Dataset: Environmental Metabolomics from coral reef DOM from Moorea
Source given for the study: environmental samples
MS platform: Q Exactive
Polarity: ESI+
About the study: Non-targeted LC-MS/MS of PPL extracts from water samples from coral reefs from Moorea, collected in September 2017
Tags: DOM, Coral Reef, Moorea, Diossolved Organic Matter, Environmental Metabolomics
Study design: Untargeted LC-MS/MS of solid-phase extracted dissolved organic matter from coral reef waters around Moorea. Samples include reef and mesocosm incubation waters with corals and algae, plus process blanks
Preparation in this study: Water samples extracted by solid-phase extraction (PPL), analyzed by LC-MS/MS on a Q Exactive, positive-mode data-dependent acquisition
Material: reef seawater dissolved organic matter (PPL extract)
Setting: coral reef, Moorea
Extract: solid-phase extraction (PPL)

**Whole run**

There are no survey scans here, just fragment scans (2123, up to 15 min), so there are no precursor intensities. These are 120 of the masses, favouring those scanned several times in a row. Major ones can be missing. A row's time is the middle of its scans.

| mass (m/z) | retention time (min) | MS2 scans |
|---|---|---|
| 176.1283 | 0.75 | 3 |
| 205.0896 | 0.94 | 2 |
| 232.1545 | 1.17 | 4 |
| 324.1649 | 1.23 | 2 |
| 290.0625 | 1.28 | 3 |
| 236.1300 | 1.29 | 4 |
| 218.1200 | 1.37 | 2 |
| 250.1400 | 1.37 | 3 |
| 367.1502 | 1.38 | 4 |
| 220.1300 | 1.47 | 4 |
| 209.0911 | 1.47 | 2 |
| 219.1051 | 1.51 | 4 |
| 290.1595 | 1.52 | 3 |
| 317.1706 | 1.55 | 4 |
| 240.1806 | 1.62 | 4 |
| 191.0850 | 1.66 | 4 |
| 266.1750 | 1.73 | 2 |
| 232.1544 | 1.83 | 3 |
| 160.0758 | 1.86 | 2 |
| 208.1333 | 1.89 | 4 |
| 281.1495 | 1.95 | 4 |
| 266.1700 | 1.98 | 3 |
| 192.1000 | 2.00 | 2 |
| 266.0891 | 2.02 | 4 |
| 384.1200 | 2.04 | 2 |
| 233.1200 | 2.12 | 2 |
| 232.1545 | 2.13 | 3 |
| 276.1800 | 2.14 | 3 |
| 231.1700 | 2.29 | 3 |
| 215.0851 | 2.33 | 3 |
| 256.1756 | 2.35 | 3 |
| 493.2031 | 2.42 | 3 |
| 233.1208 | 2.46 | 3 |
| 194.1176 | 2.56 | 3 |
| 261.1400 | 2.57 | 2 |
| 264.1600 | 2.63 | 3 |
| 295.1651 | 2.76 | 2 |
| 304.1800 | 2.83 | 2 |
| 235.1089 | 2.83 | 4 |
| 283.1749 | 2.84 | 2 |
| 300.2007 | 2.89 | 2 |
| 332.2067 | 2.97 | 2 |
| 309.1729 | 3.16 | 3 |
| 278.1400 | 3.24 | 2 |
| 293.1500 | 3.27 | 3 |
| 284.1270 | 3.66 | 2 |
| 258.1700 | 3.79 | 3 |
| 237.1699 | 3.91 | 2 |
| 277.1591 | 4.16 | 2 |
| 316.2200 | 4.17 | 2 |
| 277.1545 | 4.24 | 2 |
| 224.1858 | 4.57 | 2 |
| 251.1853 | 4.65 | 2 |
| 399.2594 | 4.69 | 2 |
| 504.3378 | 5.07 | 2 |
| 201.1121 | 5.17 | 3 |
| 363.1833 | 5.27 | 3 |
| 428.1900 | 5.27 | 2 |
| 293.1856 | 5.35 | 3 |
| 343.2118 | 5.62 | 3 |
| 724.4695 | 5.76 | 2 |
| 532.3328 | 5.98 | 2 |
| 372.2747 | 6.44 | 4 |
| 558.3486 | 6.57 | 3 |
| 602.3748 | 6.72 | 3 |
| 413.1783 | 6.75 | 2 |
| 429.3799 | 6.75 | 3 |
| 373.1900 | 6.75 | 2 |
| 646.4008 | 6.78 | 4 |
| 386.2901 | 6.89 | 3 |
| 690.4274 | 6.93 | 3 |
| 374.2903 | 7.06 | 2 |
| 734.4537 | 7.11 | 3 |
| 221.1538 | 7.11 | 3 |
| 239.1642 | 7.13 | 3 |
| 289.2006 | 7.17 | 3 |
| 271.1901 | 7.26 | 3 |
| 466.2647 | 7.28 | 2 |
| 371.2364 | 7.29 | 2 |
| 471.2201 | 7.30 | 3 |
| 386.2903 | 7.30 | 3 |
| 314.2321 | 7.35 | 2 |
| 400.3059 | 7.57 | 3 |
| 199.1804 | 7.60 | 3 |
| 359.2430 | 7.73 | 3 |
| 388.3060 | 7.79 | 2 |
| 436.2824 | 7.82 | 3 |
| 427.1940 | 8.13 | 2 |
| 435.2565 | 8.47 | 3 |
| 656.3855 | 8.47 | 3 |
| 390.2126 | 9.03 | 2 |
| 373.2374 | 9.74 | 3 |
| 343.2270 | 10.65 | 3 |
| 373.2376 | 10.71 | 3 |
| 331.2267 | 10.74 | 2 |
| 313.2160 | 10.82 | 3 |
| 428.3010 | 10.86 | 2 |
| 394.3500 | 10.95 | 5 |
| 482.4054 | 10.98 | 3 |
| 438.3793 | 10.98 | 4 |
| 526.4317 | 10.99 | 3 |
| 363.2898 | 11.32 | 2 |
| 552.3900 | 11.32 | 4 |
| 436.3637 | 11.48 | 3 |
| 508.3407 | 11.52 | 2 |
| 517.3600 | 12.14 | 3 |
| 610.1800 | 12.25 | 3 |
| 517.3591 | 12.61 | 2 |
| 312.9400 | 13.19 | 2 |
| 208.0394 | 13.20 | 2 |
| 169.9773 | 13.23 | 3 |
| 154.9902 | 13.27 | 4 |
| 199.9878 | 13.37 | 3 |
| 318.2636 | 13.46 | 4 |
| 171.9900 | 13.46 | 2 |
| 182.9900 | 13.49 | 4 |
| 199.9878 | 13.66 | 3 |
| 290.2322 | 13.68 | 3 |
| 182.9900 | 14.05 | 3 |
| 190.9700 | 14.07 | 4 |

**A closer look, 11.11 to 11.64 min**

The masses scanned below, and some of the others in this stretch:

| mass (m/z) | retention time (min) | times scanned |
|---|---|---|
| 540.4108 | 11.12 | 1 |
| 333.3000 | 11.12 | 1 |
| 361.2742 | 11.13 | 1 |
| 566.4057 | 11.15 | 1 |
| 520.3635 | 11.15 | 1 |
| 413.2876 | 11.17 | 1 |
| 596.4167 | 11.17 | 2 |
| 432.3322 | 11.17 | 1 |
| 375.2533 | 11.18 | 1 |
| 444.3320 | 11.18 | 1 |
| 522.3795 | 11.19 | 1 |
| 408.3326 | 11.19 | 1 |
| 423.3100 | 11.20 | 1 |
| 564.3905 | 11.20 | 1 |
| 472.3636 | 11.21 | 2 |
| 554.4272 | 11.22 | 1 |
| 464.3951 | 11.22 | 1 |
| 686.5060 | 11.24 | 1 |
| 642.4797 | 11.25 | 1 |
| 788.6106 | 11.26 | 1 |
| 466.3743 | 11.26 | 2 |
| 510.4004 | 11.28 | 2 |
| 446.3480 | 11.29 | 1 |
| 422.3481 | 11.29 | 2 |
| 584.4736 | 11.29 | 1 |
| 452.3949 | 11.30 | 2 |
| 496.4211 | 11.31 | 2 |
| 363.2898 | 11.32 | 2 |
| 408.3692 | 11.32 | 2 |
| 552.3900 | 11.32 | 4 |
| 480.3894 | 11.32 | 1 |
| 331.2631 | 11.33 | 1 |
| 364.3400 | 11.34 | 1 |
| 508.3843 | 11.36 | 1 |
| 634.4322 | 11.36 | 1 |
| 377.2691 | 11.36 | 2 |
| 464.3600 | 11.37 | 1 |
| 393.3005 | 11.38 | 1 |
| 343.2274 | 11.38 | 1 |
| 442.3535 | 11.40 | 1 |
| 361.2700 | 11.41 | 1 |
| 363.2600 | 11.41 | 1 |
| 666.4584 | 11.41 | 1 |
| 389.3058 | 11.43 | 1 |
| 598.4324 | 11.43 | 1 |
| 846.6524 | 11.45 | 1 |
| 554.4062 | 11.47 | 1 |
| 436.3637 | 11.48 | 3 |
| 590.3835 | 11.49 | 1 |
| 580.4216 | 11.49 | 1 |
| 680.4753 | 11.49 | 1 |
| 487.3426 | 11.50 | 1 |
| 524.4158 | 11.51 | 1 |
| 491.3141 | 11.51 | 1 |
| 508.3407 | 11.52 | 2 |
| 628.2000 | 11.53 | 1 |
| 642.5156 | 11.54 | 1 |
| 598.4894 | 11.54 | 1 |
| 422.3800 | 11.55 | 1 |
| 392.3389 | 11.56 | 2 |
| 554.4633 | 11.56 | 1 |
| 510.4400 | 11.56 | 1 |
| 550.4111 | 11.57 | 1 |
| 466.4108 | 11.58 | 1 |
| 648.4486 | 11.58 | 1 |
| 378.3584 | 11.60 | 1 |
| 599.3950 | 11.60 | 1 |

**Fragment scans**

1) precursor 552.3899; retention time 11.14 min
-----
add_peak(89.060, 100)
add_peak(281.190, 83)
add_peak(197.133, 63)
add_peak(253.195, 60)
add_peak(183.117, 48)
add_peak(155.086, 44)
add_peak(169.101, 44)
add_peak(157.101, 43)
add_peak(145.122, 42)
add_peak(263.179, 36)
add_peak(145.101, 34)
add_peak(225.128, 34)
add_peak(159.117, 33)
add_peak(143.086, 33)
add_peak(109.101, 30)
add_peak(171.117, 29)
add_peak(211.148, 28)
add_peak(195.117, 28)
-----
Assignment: Likely formula C31H50O7 ([M+NH4]+, ion C31H54NO7+). (p = 0.99).
Fragment ions:
281.190 = C20H25O+
263.179 = C20H23+
253.195 = C19H25+
225.128 = C16H17O+
211.148 = C16H19+
197.133 = C15H17+
195.117 = C15H15+
183.117 = C14H15+
171.117 = C13H15+
169.101 = C13H13+
159.117 = C12H15+
157.101 = C12H13+
155.086 = C12H11+
145.122 = C8H17O2+
145.101 = C11H13+
143.086 = C11H11+
109.101 = C8H13+

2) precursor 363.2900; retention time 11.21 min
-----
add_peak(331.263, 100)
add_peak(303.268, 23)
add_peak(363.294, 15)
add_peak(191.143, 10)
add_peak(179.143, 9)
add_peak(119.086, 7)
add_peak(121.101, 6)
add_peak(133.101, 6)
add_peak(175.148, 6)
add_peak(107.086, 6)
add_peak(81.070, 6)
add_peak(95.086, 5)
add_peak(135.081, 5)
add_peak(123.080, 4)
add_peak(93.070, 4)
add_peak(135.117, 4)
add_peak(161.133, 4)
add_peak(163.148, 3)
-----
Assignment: Likely formula C23H38O3 ([M+H]+, ion C23H39O3+). (p = 0.90).
Fragment ions:
363.294 = precursor
331.263 = C22H35O2+ (loss of CH4O)
303.268 = C21H35O+ (loss of C2H4O2)
191.143 = C13H19O+
179.143 = C12H19O+
175.148 = C13H19+
135.081 = C9H11O+
133.101 = C10H13+
121.101 = C9H13+
119.086 = C9H11+
107.086 = C8H11+
95.086 = C7H11+
81.070 = C6H9+

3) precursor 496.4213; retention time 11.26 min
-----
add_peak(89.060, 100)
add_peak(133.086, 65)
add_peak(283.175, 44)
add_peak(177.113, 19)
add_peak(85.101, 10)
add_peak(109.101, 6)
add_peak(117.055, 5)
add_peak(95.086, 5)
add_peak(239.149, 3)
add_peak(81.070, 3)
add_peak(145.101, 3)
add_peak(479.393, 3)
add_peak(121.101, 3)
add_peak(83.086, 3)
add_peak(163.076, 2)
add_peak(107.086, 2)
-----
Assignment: Likely formula C26H54O7 ([M+NH4]+, ion C26H58NO7+). (p = 0.89).
Fragment ions:
283.175 = C12H27O7+
117.055 = C5H9O3+
109.101 = C8H13+
95.086 = C7H11+
85.101 = C6H13+

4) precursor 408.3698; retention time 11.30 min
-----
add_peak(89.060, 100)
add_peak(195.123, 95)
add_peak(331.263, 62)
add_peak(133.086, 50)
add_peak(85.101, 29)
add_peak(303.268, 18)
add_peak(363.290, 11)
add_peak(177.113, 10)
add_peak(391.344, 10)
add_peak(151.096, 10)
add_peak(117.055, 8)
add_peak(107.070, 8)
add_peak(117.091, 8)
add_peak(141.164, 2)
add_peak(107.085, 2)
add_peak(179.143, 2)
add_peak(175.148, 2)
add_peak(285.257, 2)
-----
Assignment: Mass differences fit NH3 to 391.344. By mass alone: 133.086 C6H13O3+, 117.091 C6H13O2+, 117.055 C5H9O3+, 107.070 C4H11O3+, 89.060 C4H9O2+, 85.101 C6H13+. Often a marker: 133.086 (polyethylene glycol unit), 89.060 (polyethylene glycol unit); isomers are possible.

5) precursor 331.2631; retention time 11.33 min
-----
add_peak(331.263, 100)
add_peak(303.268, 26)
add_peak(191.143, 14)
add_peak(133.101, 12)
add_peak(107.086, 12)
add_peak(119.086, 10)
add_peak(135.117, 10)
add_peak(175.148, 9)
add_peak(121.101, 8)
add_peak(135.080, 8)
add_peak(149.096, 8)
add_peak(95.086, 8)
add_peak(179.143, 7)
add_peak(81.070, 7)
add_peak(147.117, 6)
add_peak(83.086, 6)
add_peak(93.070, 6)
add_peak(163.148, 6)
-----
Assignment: The ion is C22H35O2+. (p = 1.00).
Fragment ions:
331.263 = precursor
303.268 = C21H35O+ (loss of CO)
191.143 = C13H19O+
179.143 = C12H19O+
175.148 = C13H19+
163.148 = C12H19+
149.096 = C10H13O+
147.117 = C11H15+
135.117 = C10H15+
135.080 = C9H11O+
133.101 = C10H13+
121.101 = C9H13+
119.086 = C9H11+
107.086 = C8H11+
95.086 = C7H11+
93.070 = C7H9+
83.086 = C6H11+
81.070 = C6H9+

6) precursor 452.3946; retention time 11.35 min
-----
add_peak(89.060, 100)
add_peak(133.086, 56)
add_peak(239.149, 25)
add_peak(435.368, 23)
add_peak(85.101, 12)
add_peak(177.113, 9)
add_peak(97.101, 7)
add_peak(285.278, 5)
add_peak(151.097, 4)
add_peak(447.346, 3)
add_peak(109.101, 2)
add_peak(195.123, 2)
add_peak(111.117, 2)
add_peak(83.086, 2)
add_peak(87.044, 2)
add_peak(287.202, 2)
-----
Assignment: Likely CCCCCCCCCCCCCCOCCOCCOCCOCCOCCO or a close isomer (C24H50O6, [M+NH4]+). (p = 0.72). Class: Organooxygen compounds.
Fragment ions:
435.368 = C24H51O6+ (loss of NH3)
239.149 = C10H23O6+
97.101 = C7H13+
85.101 = C6H13+

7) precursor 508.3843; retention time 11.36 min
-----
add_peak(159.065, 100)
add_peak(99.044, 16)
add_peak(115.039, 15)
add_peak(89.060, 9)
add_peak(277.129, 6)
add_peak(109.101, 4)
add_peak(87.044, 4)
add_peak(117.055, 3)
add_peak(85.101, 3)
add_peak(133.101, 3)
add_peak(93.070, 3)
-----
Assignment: Likely formula C26H50O8 ([M+NH4]+, ion C26H54NO8+). (p = 0.98). Class: Carboxylic acids and derivatives.
Fragment ions:
277.129 = C12H21O7+
159.065 = C7H11O4+
115.039 = C5H7O3+
109.101 = C8H13+
99.044 = C5H7O2+
89.060 = C4H9O2+
Ranked candidates for C26H50O8 [M+NH4]+:
0.19 CCCCCCCCCCCCCOCCOCCOCCOCCOC(=O)CCC(=O)OC (in silico)
0.81 other

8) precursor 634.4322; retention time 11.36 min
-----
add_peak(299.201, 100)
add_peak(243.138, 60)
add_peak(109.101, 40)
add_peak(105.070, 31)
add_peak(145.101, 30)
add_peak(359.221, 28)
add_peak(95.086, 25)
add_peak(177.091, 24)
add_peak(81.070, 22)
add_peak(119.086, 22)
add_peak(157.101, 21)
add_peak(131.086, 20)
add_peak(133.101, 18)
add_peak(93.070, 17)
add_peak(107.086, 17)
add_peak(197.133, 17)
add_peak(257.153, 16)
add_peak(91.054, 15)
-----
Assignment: Likely formula C36H56O8 ([M+NH4]+, ion C36H60NO8+). (p = 0.97). Class: Prenol lipids.
Fragment ions:
359.221 = C22H31O4+
299.201 = C20H27O2+
257.153 = C17H21O2+
243.138 = C16H19O2+
197.133 = C15H17+
177.091 = C11H13O2+
157.101 = C12H13+
145.101 = C11H13+
133.101 = C10H13+
131.086 = C10H11+
119.086 = C9H11+
109.101 = C8H13+
107.086 = C8H11+
105.070 = C8H9+
95.086 = C7H11+
93.070 = C7H9+
91.054 = C7H7+
81.070 = C6H9+

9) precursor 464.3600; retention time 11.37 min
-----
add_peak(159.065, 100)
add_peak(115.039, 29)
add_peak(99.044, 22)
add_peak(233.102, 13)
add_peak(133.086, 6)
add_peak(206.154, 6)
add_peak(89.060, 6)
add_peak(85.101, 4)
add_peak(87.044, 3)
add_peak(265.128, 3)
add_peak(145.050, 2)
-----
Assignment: Likely formula C24H46O7 ([M+NH4]+, ion C24H50NO7+). (p = 0.77).
Fragment ions:
233.102 = C10H17O6+
206.154 = C13H20NO+
159.065 = C7H11O4+
115.039 = C5H7O3+
99.044 = C5H7O2+
85.101 = C6H13+

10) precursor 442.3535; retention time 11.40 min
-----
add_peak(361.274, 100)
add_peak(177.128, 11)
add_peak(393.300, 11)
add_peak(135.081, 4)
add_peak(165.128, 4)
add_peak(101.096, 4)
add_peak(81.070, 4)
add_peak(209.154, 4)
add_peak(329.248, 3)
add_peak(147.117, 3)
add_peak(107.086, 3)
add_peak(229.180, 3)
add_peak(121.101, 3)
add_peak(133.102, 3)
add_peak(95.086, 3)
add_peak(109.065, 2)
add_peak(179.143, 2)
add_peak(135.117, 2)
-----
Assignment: Likely formula C25H44O5 ([M+NH4]+, ion C25H48NO5+). (p = 0.91).
Fragment ions:
393.300 = C24H41O4+
361.274 = C23H37O3+
177.128 = C12H17O+
165.128 = C11H17O+
135.081 = C9H11O+

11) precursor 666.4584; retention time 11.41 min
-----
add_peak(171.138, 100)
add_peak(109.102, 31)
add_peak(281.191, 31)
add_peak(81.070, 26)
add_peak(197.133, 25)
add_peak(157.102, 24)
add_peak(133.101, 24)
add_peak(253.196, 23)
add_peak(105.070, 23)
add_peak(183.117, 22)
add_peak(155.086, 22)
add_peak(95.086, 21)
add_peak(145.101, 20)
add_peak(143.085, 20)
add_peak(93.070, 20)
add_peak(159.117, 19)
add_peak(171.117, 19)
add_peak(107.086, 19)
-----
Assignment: Candidate ion formulas, none certain: C37H64NO9+, score 0.73. If C37H64NO9+: fragments: 281.191 C20H25O+, 253.196 C19H25+, 197.133 C15H17+, 183.117 C14H15+, 171.138 C10H19O2+, 171.117 C13H15+, 159.117 C12H15+, 157.102 C12H13+, 155.086 C12H11+, 145.101 C11H13+, 143.085 C11H11+, 133.101 C10H13+, 109.102 C8H13+, 107.086 C8H11+, 105.070 C8H9+, 95.086 C7H11+, 93.070 C7H9+, 81.070 C6H9+. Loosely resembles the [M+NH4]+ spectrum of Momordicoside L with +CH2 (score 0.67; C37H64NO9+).

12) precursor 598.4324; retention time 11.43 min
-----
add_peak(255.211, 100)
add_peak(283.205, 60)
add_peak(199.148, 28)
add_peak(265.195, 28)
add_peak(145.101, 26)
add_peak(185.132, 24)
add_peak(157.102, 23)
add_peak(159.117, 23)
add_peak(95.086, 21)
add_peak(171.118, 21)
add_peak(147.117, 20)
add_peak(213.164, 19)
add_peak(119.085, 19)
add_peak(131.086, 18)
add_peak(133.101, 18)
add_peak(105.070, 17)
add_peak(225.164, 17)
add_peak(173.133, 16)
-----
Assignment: By mass alone: 173.133 C13H17+, 171.118 C13H15+, 159.117 C12H15+, 157.102 C12H13+, 147.117 C11H15+, 145.101 C11H13+, 133.101 C10H13+, 131.086 C10H11+, 119.085 C9H11+, 105.070 C8H9+, 95.086 C7H11+. Candidate ion formulas, none certain: C33H60NO8+, score 0.48.

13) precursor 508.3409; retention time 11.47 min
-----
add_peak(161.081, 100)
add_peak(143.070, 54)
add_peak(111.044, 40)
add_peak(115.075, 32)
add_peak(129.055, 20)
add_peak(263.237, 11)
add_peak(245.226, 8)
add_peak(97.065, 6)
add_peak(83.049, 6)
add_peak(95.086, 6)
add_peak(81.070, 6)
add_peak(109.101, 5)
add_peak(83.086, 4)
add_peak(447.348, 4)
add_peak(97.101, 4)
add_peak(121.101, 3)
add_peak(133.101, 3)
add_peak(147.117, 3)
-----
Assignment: By mass alone: 161.081 C7H13O4+, 143.070 C7H11O3+, 129.055 C6H9O3+, 115.075 C6H11O2+, 111.044 C6H7O2+, 109.101 C8H13+, 97.065 C6H9O+, 95.086 C7H11+, 83.049 C5H7O+, 81.070 C6H9+. Candidate ion formulas, none certain: C32H46NO4+, score 0.38; C25H51NO7P+, score 0.15.

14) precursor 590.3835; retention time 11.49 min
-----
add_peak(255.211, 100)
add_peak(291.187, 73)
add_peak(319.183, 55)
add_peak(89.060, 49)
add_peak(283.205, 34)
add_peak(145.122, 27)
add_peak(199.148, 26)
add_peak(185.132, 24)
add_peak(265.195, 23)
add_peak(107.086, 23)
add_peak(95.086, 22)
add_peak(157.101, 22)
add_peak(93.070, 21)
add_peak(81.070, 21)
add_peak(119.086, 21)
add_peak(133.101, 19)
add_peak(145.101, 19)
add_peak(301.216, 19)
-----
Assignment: By mass alone: 157.101 C12H13+, 145.122 C8H17O2+, 145.101 C11H13+, 133.101 C10H13+, 119.086 C9H11+, 107.086 C8H11+, 95.086 C7H11+, 93.070 C7H9+, 89.060 C4H9O2+, 81.070 C6H9+. Often a marker: 89.060 (polyethylene glycol unit); isomers are possible.

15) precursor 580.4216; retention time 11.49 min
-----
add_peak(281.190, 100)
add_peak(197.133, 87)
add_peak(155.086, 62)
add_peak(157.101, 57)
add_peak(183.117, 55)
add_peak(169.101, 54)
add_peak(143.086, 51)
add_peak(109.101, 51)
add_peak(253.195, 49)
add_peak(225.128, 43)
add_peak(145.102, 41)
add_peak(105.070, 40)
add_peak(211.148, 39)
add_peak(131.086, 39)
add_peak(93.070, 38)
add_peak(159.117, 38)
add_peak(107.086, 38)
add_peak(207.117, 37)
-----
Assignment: Likely formula C33H54O7 ([M+NH4]+, ion C33H58NO7+). (p = 0.99).
Fragment ions:
281.190 = C20H25O+
253.195 = C19H25+
225.128 = C16H17O+
211.148 = C16H19+
207.117 = C16H15+
197.133 = C15H17+
183.117 = C14H15+
169.101 = C13H13+
159.117 = C12H15+
157.101 = C12H13+
155.086 = C12H11+
145.102 = C11H13+
143.086 = C11H11+
131.086 = C10H11+
109.101 = C8H13+
107.086 = C8H11+
105.070 = C8H9+
93.070 = C7H9+

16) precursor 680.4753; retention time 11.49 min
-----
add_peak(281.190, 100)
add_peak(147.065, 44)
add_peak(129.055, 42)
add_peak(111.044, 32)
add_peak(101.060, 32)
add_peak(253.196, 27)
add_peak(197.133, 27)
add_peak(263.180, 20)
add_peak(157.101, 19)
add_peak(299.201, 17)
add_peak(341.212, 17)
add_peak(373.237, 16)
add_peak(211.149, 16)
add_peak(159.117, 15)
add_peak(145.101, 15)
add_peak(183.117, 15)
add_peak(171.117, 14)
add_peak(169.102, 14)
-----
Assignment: By mass alone: 171.117 C13H15+, 169.102 C13H13+, 159.117 C12H15+, 157.101 C12H13+, 147.065 C6H11O4+, 145.101 C11H13+, 129.055 C6H9O3+, 111.044 C6H7O2+, 101.060 C5H9O2+. Candidate ion formulas, none certain: C38H66NO9+, score 0.28; C35H70NO9S+, score 0.13.

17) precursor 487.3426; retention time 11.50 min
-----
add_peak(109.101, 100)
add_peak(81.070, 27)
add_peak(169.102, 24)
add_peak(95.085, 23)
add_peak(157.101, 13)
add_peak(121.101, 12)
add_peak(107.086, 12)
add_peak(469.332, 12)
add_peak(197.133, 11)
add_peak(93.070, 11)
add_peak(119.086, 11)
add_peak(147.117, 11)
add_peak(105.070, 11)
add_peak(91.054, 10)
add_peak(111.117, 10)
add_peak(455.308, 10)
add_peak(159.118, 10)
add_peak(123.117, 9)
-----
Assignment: The ion is C30H47O5+. (p = 1.00).
Fragment ions:
469.332 = C30H45O4+ (loss of H2O)
197.133 = C15H17+
169.102 = C13H13+
157.101 = C12H13+
147.117 = C11H15+
123.117 = C9H15+
121.101 = C9H13+
119.086 = C9H11+
111.117 = C8H15+
109.101 = C8H13+
107.086 = C8H11+
105.070 = C8H9+
95.085 = C7H11+
93.070 = C7H9+
91.054 = C7H7+
81.070 = C6H9+

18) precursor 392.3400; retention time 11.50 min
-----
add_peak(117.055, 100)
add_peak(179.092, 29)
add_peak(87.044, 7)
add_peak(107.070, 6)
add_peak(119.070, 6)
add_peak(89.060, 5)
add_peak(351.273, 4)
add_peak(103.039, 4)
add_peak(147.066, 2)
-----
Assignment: By mass alone: 119.070 C5H11O3+, 117.055 C5H9O3+, 107.070 C4H11O3+, 87.044 C4H7O2+.

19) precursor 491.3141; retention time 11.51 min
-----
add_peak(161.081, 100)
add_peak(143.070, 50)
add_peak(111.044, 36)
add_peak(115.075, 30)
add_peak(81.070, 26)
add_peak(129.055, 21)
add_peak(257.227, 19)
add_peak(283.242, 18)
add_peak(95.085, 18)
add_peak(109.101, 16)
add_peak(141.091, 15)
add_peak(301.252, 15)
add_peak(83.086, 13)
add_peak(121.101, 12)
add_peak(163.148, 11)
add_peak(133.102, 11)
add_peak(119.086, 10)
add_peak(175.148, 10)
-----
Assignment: Best ion formula, uncertain: C27H48KO5+. This ion alone may not settle the call. (p = 0.64).
Fragment ions:
301.252 = C21H33O+
257.227 = C19H29+
175.148 = C13H19+
163.148 = C12H19+
161.081 = C7H13O4+
143.070 = C7H11O3+
141.091 = C8H13O2+
133.102 = C10H13+
129.055 = C6H9O3+
121.101 = C9H13+
119.086 = C9H11+
115.075 = C6H11O2+
111.044 = C6H7O2+
109.101 = C8H13+
95.085 = C7H11+
83.086 = C6H11+
81.070 = C6H9+

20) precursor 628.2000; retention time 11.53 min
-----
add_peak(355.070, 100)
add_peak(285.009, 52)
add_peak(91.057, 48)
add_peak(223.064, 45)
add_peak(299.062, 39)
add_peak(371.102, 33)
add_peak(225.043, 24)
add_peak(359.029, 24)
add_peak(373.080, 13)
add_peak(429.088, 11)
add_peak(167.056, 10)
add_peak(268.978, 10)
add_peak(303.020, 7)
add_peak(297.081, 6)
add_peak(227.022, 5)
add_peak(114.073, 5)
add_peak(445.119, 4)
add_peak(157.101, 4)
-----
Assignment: Likely siloxane background ion. (p = 0.95)

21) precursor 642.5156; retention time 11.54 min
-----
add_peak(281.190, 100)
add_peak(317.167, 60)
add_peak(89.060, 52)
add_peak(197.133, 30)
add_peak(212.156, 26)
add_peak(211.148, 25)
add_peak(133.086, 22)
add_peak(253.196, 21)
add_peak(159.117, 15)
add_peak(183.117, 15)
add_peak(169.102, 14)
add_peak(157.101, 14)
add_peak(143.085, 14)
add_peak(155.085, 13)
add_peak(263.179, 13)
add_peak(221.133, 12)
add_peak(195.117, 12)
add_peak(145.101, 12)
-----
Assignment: Likely formula C33H68O10 ([M+NH4]+, ion C33H72NO10+). (p = 0.91). Class: Organooxygen compounds. A better scan would help confirm this.
Fragment ions:
281.190 = C20H25O+
263.179 = C20H23+
253.196 = C19H25+
221.133 = C17H17+
212.156 = C16H20+•
211.148 = C16H19+
197.133 = C15H17+
195.117 = C15H15+
183.117 = C14H15+
169.102 = C13H13+
159.117 = C12H15+
157.101 = C12H13+
155.085 = C12H11+
145.101 = C11H13+
143.085 = C11H11+
133.086 = C6H13O3+
89.060 = C4H9O2+
Ranked candidates for C33H68O10 [M+NH4]+:
0.46 CCCCCCCCCCCCCCCOCCOCCOCCOCCOCCOCCOCCOCCOCCO
0.54 other

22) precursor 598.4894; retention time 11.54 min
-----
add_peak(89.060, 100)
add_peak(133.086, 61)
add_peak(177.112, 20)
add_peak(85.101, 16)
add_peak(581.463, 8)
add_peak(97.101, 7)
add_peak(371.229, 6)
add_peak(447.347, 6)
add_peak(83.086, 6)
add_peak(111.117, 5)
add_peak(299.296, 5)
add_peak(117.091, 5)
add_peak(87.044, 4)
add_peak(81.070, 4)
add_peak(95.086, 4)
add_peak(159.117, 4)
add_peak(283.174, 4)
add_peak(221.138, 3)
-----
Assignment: Tentatively CCCCCCCCCCCCCCCOCCOCCOCCOCCOCCOCCOCCOCCO or a related isomer (C31H64O9, [M+NH4]+). (p = 0.67). Class: Organooxygen compounds.
Fragment ions:
581.463 = C31H65O9+ (loss of NH3)
371.229 = C16H35O9+
299.296 = C19H39O2+
117.091 = C6H13O2+
111.117 = C8H15+
97.101 = C7H13+
87.044 = C4H7O2+
85.101 = C6H13+
83.086 = C6H11+

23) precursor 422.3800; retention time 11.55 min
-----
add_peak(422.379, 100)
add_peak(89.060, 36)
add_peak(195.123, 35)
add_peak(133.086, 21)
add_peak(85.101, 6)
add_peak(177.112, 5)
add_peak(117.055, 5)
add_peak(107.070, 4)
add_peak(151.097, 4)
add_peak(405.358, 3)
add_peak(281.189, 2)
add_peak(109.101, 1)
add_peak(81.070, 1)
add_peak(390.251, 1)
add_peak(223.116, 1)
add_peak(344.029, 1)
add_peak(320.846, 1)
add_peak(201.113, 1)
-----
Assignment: By mass alone: 151.097 C6H15O4+, 133.086 C6H13O3+, 117.055 C5H9O3+, 107.070 C4H11O3+, 89.060 C4H9O2+, 85.101 C6H13+. Often a marker: 133.086 (polyethylene glycol unit), 89.060 (polyethylene glycol unit); isomers are possible.

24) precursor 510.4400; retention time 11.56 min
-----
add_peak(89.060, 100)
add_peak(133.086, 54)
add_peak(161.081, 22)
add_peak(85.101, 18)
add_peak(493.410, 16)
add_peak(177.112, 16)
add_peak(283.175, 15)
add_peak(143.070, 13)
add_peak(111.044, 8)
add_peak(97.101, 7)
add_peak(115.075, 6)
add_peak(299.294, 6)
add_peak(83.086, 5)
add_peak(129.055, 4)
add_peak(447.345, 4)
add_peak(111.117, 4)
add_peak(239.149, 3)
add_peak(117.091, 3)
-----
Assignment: By mass alone: 161.081 C7H13O4+, 143.070 C7H11O3+, 133.086 C6H13O3+, 115.075 C6H11O2+, 111.044 C6H7O2+, 97.101 C7H13+, 89.060 C4H9O2+, 85.101 C6H13+. Often a marker: 133.086 (polyethylene glycol unit), 89.060 (polyethylene glycol unit); isomers are possible.

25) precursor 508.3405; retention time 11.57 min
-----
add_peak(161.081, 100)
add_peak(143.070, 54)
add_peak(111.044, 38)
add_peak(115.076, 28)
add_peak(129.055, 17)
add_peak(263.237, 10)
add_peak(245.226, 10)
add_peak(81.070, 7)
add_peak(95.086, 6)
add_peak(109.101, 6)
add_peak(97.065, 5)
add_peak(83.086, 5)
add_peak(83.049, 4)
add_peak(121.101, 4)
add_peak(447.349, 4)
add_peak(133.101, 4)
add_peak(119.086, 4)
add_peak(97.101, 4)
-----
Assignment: By mass alone: 161.081 C7H13O4+, 143.070 C7H11O3+, 129.055 C6H9O3+, 115.076 C6H11O2+, 111.044 C6H7O2+, 109.101 C8H13+, 95.086 C7H11+, 81.070 C6H9+. Candidate ion formulas, none certain: C25H51NO7P+, score 0.36; C32H46NO4+, score 0.22.

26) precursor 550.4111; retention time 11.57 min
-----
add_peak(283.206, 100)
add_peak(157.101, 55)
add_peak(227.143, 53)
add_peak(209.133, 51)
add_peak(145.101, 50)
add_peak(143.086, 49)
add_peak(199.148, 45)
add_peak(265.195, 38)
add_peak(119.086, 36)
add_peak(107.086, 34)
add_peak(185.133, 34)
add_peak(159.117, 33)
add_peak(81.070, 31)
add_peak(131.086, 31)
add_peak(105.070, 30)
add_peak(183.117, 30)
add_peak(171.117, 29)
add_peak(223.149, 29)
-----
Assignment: Likely formula C32H52O6 ([M+NH4]+, ion C32H56NO6+). (p = 0.99).
Fragment ions:
283.206 = C20H27O+
265.195 = C20H25+
227.143 = C16H19O+
223.149 = C17H19+
209.133 = C16H17+
199.148 = C15H19+
185.133 = C14H17+
183.117 = C14H15+
171.117 = C13H15+
159.117 = C12H15+
157.101 = C12H13+
145.101 = C11H13+
143.086 = C11H11+
131.086 = C10H11+
119.086 = C9H11+
107.086 = C8H11+
105.070 = C8H9+
81.070 = C6H9+

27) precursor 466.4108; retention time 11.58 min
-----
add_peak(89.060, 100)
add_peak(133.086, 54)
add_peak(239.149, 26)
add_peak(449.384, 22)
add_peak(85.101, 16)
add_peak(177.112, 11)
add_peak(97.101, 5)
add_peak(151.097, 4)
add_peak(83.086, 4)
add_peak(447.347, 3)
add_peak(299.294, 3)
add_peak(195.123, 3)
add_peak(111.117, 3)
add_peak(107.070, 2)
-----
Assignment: Tentatively CCCCCCCCCCCCCCCOCCOCCOCCOCCOCCO or a related isomer (C25H52O6, [M+NH4]+). (p = 0.54). Class: Organooxygen compounds.
Fragment ions:
449.384 = C25H53O6+ (loss of NH3)
239.149 = C10H23O6+
151.097 = C6H15O4+
97.101 = C7H13+
85.101 = C6H13+
83.086 = C6H11+

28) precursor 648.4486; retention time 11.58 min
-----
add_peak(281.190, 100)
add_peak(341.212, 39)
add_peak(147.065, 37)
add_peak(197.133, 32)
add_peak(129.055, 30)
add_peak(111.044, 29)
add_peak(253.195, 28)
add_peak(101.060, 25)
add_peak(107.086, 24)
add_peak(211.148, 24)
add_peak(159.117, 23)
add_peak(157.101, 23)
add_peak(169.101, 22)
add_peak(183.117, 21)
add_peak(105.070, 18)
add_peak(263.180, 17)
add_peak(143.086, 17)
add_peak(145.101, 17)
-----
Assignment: By mass alone: 169.101 C13H13+, 159.117 C12H15+, 157.101 C12H13+, 147.065 C6H11O4+, 145.101 C11H13+, 143.086 C11H11+, 129.055 C6H9O3+, 111.044 C6H7O2+, 107.086 C8H11+, 105.070 C8H9+, 101.060 C5H9O2+. Candidate ion formulas, none certain: C37H62NO8+, score 0.28.

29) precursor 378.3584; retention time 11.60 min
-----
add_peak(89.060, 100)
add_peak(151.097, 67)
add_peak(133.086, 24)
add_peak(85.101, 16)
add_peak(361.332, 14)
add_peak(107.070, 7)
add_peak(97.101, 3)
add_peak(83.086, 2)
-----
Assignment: Tentatively 2-[2-(2-pentadecoxyethoxy)ethoxy]ethanol, CCCCCCCCCCCCCCCOCCOCCOCCO or a related isomer (C21H44O4, [M+NH4]+). (p = 0.66). Class: Organooxygen compounds.
Fragment ions:
361.332 = C21H45O4+ (loss of NH3)
151.097 = C6H15O4+
107.070 = C4H11O3+
85.101 = C6H13+

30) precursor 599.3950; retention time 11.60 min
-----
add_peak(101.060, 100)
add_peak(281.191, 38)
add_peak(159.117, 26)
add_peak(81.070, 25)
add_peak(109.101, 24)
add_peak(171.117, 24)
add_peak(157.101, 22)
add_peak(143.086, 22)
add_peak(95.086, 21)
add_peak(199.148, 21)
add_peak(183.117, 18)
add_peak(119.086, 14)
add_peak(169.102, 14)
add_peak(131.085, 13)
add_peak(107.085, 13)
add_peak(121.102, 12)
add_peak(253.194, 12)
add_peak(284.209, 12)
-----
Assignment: Best ion formula, uncertain: C36H55O7+. (p = 0.60).
Fragment ions:
281.191 = C20H25O+
253.194 = C19H25+
199.148 = C15H19+
183.117 = C14H15+
171.117 = C13H15+
169.102 = C13H13+
159.117 = C12H15+
157.101 = C12H13+
143.086 = C11H11+
131.085 = C10H11+
121.102 = C9H13+
119.086 = C9H11+
109.101 = C8H13+
107.085 = C8H11+
101.060 = C5H9O2+
95.086 = C7H11+
81.070 = C6H9+

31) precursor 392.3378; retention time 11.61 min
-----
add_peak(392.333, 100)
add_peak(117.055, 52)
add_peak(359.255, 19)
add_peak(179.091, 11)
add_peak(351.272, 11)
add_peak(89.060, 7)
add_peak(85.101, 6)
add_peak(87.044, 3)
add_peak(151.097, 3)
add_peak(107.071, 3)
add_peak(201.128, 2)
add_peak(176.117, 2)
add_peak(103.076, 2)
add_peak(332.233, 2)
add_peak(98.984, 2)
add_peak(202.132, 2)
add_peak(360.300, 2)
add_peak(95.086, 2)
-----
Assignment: By mass alone: 117.055 C5H9O3+, 107.071 C4H11O3+, 89.060 C4H9O2+, 87.044 C4H7O2+, 85.101 C6H13+.

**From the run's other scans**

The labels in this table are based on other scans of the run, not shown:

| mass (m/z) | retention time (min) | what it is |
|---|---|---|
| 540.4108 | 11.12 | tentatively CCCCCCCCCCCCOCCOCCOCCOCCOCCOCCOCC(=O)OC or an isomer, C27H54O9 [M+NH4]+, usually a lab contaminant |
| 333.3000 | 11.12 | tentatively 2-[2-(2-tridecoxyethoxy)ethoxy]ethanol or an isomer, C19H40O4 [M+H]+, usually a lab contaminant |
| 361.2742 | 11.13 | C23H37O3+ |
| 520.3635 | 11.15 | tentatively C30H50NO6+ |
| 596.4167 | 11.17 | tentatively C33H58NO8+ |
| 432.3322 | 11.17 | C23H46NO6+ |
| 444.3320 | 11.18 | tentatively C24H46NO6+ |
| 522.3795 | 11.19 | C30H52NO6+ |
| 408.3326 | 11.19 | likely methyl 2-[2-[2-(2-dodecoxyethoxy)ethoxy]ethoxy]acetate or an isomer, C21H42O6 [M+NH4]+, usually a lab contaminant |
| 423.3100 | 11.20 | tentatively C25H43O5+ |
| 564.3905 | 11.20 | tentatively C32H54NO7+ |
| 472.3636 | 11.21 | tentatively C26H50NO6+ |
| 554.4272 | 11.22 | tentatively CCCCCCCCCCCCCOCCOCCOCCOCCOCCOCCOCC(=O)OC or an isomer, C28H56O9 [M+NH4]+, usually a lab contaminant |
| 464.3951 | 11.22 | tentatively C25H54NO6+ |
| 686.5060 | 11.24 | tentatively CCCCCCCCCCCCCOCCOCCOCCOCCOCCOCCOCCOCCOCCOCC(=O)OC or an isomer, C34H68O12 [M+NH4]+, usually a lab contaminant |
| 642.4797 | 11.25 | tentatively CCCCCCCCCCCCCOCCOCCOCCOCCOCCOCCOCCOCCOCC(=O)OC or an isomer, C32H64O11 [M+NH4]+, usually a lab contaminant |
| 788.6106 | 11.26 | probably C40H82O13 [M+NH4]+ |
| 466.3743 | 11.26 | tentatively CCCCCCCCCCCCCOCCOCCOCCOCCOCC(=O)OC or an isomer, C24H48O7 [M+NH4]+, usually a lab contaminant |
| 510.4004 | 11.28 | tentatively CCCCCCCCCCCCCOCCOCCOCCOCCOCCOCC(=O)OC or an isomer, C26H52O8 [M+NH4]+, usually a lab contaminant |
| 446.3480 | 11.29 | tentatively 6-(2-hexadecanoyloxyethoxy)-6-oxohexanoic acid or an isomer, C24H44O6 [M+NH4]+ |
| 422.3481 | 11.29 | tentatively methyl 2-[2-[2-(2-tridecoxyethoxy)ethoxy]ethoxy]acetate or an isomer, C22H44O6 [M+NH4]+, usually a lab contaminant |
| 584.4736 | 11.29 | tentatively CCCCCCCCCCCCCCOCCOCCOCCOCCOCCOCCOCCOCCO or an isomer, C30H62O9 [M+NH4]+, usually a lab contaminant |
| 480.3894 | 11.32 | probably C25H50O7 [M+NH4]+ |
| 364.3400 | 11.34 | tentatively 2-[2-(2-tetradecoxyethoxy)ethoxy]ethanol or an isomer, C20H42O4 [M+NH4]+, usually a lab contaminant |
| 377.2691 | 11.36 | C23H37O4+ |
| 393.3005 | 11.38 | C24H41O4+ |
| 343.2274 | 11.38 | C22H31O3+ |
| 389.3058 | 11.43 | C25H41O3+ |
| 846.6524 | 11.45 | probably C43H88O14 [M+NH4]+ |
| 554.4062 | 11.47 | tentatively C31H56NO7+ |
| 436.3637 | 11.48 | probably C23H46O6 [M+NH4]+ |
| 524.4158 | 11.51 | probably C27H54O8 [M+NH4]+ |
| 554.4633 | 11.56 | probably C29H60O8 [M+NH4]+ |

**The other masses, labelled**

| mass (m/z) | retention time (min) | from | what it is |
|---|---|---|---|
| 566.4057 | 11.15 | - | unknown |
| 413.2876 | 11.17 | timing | probably [M+Na]+ of the molecule that gives 408.3326 (C21H42O6), usually a lab contaminant |
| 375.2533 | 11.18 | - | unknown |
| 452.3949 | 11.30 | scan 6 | likely CCCCCCCCCCCCCCOCCOCCOCCOCCOCCO or an isomer, C24H50O6 [M+NH4]+, usually a lab contaminant |
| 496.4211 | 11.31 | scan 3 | probably C26H54O7 [M+NH4]+, in a PEG-type series, so probably a contaminant |
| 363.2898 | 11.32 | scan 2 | probably C23H38O3 [M+H]+ |
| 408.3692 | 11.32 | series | likely a PEG-type polymer or detergent, in a series 44.026 Da apart in neutral mass |
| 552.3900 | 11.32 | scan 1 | probably C31H50O7 [M+NH4]+ |
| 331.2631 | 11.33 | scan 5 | C22H35O2+ |
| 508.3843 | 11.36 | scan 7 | probably C26H50O8 [M+NH4]+ |
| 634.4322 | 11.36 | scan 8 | probably C36H56O8 [M+NH4]+ |
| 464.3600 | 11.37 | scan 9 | probably C24H46O7 [M+NH4]+ |
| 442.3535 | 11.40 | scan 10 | probably C25H44O5 [M+NH4]+ |
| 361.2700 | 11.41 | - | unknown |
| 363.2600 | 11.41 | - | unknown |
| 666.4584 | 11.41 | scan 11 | unknown |
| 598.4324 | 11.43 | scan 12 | unknown |
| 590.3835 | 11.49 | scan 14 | unknown |
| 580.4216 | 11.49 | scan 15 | probably C33H54O7 [M+NH4]+ |
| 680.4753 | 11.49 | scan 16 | unknown |
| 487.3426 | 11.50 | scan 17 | C30H47O5+ |
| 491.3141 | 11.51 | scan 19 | tentatively C27H48KO5+ |
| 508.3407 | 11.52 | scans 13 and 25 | unknown |
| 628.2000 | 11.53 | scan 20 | probably a siloxane background ion |
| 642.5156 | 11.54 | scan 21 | probably C33H68O10 [M+NH4]+ |
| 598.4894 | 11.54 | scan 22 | tentatively CCCCCCCCCCCCCCCOCCOCCOCCOCCOCCOCCOCCOCCO or an isomer, C31H64O9 [M+NH4]+, usually a lab contaminant |
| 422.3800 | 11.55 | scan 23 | unknown |
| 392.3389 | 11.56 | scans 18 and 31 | unknown |
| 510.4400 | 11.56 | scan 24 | unknown |
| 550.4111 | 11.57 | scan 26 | probably C32H52O6 [M+NH4]+ |
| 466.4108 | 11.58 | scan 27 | tentatively CCCCCCCCCCCCCCCOCCOCCOCCOCCOCCO or an isomer, C25H52O6 [M+NH4]+, usually a lab contaminant |
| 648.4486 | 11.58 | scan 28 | unknown |
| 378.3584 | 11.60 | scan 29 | tentatively 2-[2-(2-pentadecoxyethoxy)ethoxy]ethanol or an isomer, C21H44O4 [M+NH4]+, usually a lab contaminant |
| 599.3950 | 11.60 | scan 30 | tentatively C36H55O7+ |

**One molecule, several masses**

- At 11.19 min, 2 masses probably come from one molecule, likely methyl 2-[2-[2-(2-dodecoxyethoxy)ethoxy]ethoxy]acetate or an isomer (C21H42O6), usually a lab contaminant: 408.3326 [M+NH4]+ and 413.2876 [M+Na]+.